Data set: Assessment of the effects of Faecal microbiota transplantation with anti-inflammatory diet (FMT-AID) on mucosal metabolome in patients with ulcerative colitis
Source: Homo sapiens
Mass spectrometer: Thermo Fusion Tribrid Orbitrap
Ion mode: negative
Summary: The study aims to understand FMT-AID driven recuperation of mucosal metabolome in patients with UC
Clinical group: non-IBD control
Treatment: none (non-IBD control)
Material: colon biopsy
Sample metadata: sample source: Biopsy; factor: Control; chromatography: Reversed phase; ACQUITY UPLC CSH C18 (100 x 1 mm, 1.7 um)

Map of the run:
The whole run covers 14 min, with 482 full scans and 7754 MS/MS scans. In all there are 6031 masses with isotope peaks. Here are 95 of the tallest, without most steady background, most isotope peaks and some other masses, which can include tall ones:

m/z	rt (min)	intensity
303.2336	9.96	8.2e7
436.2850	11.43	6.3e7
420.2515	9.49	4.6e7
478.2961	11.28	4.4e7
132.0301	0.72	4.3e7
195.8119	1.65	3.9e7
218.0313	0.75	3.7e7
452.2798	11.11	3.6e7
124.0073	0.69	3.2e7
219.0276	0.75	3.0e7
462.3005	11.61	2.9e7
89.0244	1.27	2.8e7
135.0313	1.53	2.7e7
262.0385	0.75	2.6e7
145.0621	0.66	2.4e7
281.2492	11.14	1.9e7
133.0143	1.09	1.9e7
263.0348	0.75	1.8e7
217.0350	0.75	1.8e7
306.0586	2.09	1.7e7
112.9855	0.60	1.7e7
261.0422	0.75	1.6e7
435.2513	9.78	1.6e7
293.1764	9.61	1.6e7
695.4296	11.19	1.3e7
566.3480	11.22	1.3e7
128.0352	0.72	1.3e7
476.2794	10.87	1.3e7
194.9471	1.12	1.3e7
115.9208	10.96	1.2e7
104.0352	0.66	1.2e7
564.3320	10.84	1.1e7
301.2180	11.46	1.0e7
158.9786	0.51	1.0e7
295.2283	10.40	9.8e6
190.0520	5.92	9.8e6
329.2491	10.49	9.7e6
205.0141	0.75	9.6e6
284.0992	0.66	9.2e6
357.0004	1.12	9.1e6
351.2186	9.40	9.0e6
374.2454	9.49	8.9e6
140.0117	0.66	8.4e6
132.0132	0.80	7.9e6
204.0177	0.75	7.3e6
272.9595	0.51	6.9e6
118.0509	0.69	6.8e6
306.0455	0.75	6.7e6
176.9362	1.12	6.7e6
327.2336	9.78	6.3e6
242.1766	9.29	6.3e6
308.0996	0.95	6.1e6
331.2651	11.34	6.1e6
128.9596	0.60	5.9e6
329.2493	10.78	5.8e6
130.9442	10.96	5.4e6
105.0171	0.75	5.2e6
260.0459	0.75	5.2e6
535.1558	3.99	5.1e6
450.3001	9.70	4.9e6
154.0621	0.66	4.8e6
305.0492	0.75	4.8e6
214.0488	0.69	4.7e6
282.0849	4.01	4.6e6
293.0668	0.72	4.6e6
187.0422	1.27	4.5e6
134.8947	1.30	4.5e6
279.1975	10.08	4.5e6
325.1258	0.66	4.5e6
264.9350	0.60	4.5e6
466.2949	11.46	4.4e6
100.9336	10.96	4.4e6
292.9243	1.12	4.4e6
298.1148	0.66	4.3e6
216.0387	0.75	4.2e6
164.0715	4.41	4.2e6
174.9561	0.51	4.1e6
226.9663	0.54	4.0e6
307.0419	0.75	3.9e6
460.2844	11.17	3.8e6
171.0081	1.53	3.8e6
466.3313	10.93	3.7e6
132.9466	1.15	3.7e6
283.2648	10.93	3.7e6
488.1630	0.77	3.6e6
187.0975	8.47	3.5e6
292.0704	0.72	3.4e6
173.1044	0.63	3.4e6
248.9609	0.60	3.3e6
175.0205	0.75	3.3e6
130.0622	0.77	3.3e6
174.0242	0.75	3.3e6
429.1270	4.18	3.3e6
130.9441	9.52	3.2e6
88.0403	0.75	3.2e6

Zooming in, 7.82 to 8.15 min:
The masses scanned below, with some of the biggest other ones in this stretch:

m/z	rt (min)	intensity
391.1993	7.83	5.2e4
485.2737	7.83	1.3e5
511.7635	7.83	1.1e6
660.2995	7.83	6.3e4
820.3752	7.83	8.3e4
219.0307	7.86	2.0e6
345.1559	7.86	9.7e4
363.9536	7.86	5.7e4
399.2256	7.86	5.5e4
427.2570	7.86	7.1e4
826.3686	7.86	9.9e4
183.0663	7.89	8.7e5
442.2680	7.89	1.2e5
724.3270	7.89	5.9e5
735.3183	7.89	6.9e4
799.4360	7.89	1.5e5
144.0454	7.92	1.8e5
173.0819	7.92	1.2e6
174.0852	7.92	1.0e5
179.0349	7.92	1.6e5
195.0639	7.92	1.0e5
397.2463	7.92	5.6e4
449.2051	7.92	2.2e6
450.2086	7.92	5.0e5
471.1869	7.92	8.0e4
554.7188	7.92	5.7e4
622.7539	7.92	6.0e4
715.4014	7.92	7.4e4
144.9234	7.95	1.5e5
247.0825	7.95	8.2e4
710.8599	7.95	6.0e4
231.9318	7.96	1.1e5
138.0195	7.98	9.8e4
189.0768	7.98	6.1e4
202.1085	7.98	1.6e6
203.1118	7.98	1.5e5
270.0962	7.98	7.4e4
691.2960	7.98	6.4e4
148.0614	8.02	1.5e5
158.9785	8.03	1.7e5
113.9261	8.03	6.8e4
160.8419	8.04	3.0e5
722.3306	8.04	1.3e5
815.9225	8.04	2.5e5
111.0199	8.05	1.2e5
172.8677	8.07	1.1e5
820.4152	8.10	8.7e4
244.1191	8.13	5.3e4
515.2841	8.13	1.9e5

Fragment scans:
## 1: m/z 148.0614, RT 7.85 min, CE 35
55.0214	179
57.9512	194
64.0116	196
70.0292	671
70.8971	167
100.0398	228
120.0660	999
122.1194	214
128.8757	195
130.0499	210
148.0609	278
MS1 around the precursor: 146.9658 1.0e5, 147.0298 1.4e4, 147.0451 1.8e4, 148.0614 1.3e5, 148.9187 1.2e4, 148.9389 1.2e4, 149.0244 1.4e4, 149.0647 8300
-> Mass differences fit H2O to 130.0499, CO to 120.0660. C5H10NO4-; most likely C5H11NO4 as [M-H]-. No structure assigned. Confidence 0.80.
Structure candidates for C5H11NO4 [M-H]-, most likely first: N-[1,3-dihydroxy-2-(hydroxymethyl)propan-2-yl]formamide, O=CNC(CO)(CO)CO (29%); N-(2,3,4-trihydroxybutyl)formamide, O=CNCC(O)C(O)CO (6%); none of these (65%)

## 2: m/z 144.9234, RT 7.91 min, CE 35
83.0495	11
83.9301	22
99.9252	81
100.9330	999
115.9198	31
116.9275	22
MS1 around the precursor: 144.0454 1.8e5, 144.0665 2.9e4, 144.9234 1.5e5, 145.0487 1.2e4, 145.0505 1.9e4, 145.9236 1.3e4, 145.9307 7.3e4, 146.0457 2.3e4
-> Reads as inorganic or metal-containing ion. Confidence 0.80.

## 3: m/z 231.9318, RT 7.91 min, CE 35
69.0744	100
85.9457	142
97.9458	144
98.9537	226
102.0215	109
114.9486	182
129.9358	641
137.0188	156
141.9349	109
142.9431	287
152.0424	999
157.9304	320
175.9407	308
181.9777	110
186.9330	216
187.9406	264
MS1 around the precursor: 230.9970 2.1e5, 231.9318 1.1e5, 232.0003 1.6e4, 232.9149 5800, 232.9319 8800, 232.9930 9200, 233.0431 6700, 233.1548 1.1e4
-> Reads as inorganic or metal-containing ion. Confidence 0.80.

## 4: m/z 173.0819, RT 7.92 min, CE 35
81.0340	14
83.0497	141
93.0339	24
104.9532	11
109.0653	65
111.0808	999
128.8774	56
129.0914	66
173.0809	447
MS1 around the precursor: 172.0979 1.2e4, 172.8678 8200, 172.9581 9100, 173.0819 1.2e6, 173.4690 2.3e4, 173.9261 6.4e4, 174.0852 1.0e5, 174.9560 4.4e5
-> Level 2: Suberic acid | C8H14O4 | [M-H]- | O=C(O)CCCCCCC(=O)O The isomer Diethyl succinate (CCOC(=O)CCC(=O)OCC) fits about as well.

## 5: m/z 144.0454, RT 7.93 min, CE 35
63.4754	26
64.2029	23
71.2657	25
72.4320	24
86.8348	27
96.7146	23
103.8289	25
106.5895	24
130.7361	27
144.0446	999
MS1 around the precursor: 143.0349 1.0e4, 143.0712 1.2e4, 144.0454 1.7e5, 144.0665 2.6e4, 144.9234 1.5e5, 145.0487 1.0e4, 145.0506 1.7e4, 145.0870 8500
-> Tentative composition C9H6NO-. A better scan would help confirm this.

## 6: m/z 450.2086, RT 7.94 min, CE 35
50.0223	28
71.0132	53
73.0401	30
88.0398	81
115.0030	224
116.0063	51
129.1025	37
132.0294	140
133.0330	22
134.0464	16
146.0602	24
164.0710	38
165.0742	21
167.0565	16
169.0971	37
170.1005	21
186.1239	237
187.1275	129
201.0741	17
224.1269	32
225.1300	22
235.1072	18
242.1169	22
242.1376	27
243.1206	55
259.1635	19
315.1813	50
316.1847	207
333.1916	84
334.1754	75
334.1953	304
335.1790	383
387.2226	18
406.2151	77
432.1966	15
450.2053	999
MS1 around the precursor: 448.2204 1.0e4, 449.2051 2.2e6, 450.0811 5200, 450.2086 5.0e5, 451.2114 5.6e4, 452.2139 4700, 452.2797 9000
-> Mass differences fit CO2 to 406.2151. The ion is C21H29N4O7-. The selected precursor is its M+1 isotope peak.

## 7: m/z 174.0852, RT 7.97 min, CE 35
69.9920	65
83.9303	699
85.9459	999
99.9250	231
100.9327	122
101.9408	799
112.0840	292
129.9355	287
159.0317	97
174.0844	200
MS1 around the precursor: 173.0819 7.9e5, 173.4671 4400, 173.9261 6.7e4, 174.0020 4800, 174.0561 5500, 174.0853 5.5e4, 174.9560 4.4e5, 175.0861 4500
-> Tentative composition C8H13O4-. The selected precursor is its M+1 isotope peak. The spectrum may be mixed.

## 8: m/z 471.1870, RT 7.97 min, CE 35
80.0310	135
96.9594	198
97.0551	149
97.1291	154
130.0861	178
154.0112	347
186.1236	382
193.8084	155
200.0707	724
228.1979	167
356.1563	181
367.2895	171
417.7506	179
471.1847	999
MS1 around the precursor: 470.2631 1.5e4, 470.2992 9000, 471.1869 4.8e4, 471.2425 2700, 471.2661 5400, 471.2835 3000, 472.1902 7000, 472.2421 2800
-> C21H28N4NaO7-; most likely C21H30N4O7 as [M+Na-2H]-. No structure assigned. Confidence 0.93. Class: Polypeptides. Another ion of the same compound would help confirm this.

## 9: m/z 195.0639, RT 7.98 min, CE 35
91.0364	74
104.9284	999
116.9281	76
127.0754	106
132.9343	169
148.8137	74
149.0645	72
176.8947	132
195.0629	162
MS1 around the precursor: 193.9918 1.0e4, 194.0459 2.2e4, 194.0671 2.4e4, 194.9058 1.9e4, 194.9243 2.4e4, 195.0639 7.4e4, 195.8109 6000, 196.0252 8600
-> Appears at about the same time as scan 4, and together they fit one molecule, C8H14O4, as [M-H]- there and [M+Na-2H]- here. So this ion is probably C8H12NaO4-.

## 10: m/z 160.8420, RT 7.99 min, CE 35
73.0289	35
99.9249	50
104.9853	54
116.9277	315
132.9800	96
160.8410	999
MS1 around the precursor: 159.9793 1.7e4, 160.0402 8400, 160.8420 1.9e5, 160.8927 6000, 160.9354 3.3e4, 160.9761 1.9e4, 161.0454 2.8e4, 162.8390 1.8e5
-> Reads as inorganic or metal-containing ion. A better scan would help confirm this. Confidence 0.78.

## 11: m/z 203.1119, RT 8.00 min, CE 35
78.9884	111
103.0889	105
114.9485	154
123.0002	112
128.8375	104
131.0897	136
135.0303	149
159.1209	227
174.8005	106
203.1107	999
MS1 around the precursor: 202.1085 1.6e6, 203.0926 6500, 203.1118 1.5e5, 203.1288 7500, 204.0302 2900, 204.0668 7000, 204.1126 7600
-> Mass differences fit CO2 to 159.1209. Tentative composition C10H19O2S-. A better scan would help confirm this.

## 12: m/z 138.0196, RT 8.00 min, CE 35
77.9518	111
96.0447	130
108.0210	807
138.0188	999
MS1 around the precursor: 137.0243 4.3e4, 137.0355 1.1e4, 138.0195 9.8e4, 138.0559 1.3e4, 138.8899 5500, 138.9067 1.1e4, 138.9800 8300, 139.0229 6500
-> C6H4NO3-; most likely C6H5NO3 as [M-H]-. No structure assigned.

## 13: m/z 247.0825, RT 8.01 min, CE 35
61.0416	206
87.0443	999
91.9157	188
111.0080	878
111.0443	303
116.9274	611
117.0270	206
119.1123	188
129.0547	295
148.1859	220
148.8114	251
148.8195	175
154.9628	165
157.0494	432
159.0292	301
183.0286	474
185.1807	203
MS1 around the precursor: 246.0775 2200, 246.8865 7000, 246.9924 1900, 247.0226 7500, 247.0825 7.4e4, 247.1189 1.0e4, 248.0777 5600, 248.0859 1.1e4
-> C10H15O7-; most likely C10H16O7 as [M-H]-. No structure assigned. Confidence 0.95.
Structure candidates for C10H16O7 [M-H]-, most likely first: CCOC(=O)CC(O)(CC(=O)OCC)C(=O)O (49%); 5-ethoxy-3-ethoxycarbonyl-3-hydroxy-5-oxopentanoic acid, CCOC(=O)CC(O)(CC(=O)O)C(=O)OCC (19%); none of these (32%)

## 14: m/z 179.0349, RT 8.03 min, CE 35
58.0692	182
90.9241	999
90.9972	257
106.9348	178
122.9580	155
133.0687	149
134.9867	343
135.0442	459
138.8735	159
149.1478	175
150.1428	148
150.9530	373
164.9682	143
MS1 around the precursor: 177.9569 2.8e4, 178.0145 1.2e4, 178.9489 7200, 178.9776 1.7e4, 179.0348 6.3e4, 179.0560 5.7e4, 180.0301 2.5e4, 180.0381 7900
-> Mass differences fit CO2 to 135.0442. C9H7O4-; most likely C9H8O4 as [M-H]-. No structure assigned. Some main peaks are unassigned, so the spectrum may be mixed. The spectrum may be mixed.

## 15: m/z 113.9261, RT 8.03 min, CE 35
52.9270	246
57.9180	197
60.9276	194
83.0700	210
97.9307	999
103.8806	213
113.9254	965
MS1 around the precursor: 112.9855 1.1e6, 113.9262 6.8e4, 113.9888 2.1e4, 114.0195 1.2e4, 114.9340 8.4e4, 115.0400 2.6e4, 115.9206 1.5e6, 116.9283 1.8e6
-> Reads as inorganic or metal-containing ion. Confidence 0.65.

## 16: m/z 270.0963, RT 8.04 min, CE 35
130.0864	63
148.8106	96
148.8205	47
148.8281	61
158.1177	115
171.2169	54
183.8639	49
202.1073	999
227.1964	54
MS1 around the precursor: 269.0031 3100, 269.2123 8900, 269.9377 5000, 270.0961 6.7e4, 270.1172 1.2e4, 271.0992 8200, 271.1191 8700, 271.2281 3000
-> C10H17NNaO6-; most likely C9H17NO4 as [M-H+HCOONa]-. No structure assigned. Another ion of the same compound would help confirm this. Confidence 0.88.

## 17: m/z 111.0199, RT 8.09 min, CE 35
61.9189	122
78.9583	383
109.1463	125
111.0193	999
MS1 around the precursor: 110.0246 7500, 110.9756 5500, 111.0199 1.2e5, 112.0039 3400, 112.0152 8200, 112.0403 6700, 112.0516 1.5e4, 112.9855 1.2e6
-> Tentative composition C4H3N2O2-.

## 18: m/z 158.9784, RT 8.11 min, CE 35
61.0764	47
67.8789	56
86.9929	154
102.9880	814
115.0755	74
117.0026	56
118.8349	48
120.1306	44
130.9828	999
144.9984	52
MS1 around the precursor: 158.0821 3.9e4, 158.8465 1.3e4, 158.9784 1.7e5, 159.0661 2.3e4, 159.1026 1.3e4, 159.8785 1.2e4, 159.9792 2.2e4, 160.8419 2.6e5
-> Reads as magnesium adduct ion (MgC3H3O6-). Confidence 0.86.

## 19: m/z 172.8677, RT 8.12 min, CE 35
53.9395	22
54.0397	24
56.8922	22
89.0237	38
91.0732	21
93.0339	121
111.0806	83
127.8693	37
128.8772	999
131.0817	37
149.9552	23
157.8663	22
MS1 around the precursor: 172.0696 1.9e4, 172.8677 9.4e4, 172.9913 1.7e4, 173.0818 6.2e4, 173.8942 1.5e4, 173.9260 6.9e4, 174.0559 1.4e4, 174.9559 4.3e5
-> Reads as inorganic or metal-containing ion. Confidence 0.80. The spectrum may be mixed.

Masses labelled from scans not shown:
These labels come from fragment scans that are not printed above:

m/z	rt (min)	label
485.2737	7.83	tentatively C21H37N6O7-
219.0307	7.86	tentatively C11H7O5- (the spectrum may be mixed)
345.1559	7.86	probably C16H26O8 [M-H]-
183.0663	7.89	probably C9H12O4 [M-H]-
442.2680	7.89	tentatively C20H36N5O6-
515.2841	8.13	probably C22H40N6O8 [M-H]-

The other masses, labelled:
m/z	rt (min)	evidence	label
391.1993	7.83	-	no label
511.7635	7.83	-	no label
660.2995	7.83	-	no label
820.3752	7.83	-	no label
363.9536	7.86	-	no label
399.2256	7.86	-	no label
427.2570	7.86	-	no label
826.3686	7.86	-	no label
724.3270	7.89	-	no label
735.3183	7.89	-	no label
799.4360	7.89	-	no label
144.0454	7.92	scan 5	tentatively C9H6NO-
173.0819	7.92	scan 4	putatively Suberic acid or an isomer, C8H14O4 [M-H]-
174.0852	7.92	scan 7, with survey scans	probably an isotope peak of 173.0819
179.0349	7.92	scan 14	probably C9H8O4 [M-H]- (the spectrum may be mixed)
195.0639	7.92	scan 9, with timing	probably [M+Na-2H]- of the molecule that gives 173.0819 (putatively Suberic acid or an isomer)
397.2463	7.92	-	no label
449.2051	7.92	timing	probably [M-H]- of the molecule that gives 471.1869 (C21H30N4O7)
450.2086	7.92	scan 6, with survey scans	probably an isotope peak of 449.2051
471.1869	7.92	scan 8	probably C21H30N4O7 [M+Na-2H]-
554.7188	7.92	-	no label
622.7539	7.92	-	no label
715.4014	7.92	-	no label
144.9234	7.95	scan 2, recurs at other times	probably an inorganic or metal-containing ion (perhaps background, or a peak's tail)
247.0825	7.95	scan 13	probably C10H16O7 [M-H]-
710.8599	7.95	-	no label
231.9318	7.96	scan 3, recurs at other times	probably an inorganic or metal-containing ion (perhaps background, or a peak's tail)
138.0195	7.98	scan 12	probably C6H5NO3 [M-H]-
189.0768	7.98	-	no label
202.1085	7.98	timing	probably [M-H]- of the molecule that gives 270.0962 (C9H17NO4)
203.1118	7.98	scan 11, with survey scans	probably an isotope peak of 202.1085, and not the ion that its scan alone suggests
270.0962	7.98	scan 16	probably C9H17NO4 [M-H+HCOONa]-
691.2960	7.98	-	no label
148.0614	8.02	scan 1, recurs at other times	probably C5H11NO4 [M-H]- (perhaps background, or a peak's tail)
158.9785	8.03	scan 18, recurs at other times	probably a magnesium adduct ion (perhaps background, or a peak's tail)
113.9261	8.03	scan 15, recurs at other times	probably an inorganic or metal-containing ion (perhaps background, or a peak's tail)
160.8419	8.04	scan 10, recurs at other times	probably an inorganic or metal-containing ion (perhaps background, or a peak's tail)
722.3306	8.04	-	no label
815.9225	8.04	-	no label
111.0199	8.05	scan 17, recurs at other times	tentatively C4H3N2O2- (perhaps background, or a peak's tail)
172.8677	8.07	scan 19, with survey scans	probably an isotope peak of 170.8707
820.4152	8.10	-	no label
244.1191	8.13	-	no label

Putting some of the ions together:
- At 7.92 min, 2 masses probably come from one molecule, putatively Suberic acid or an isomer (C8H14O4): 173.0819 [M-H]- and 195.0639 [M+Na-2H]-.
- At 7.92 min, 2 masses probably come from one molecule, C21H30N4O7: 471.1869 [M+Na-2H]- and 449.2051 [M-H]-.
- At 7.98 min, 2 masses probably come from one molecule, C9H17NO4: 270.0962 [M-H+HCOONa]- and 202.1085 [M-H]-.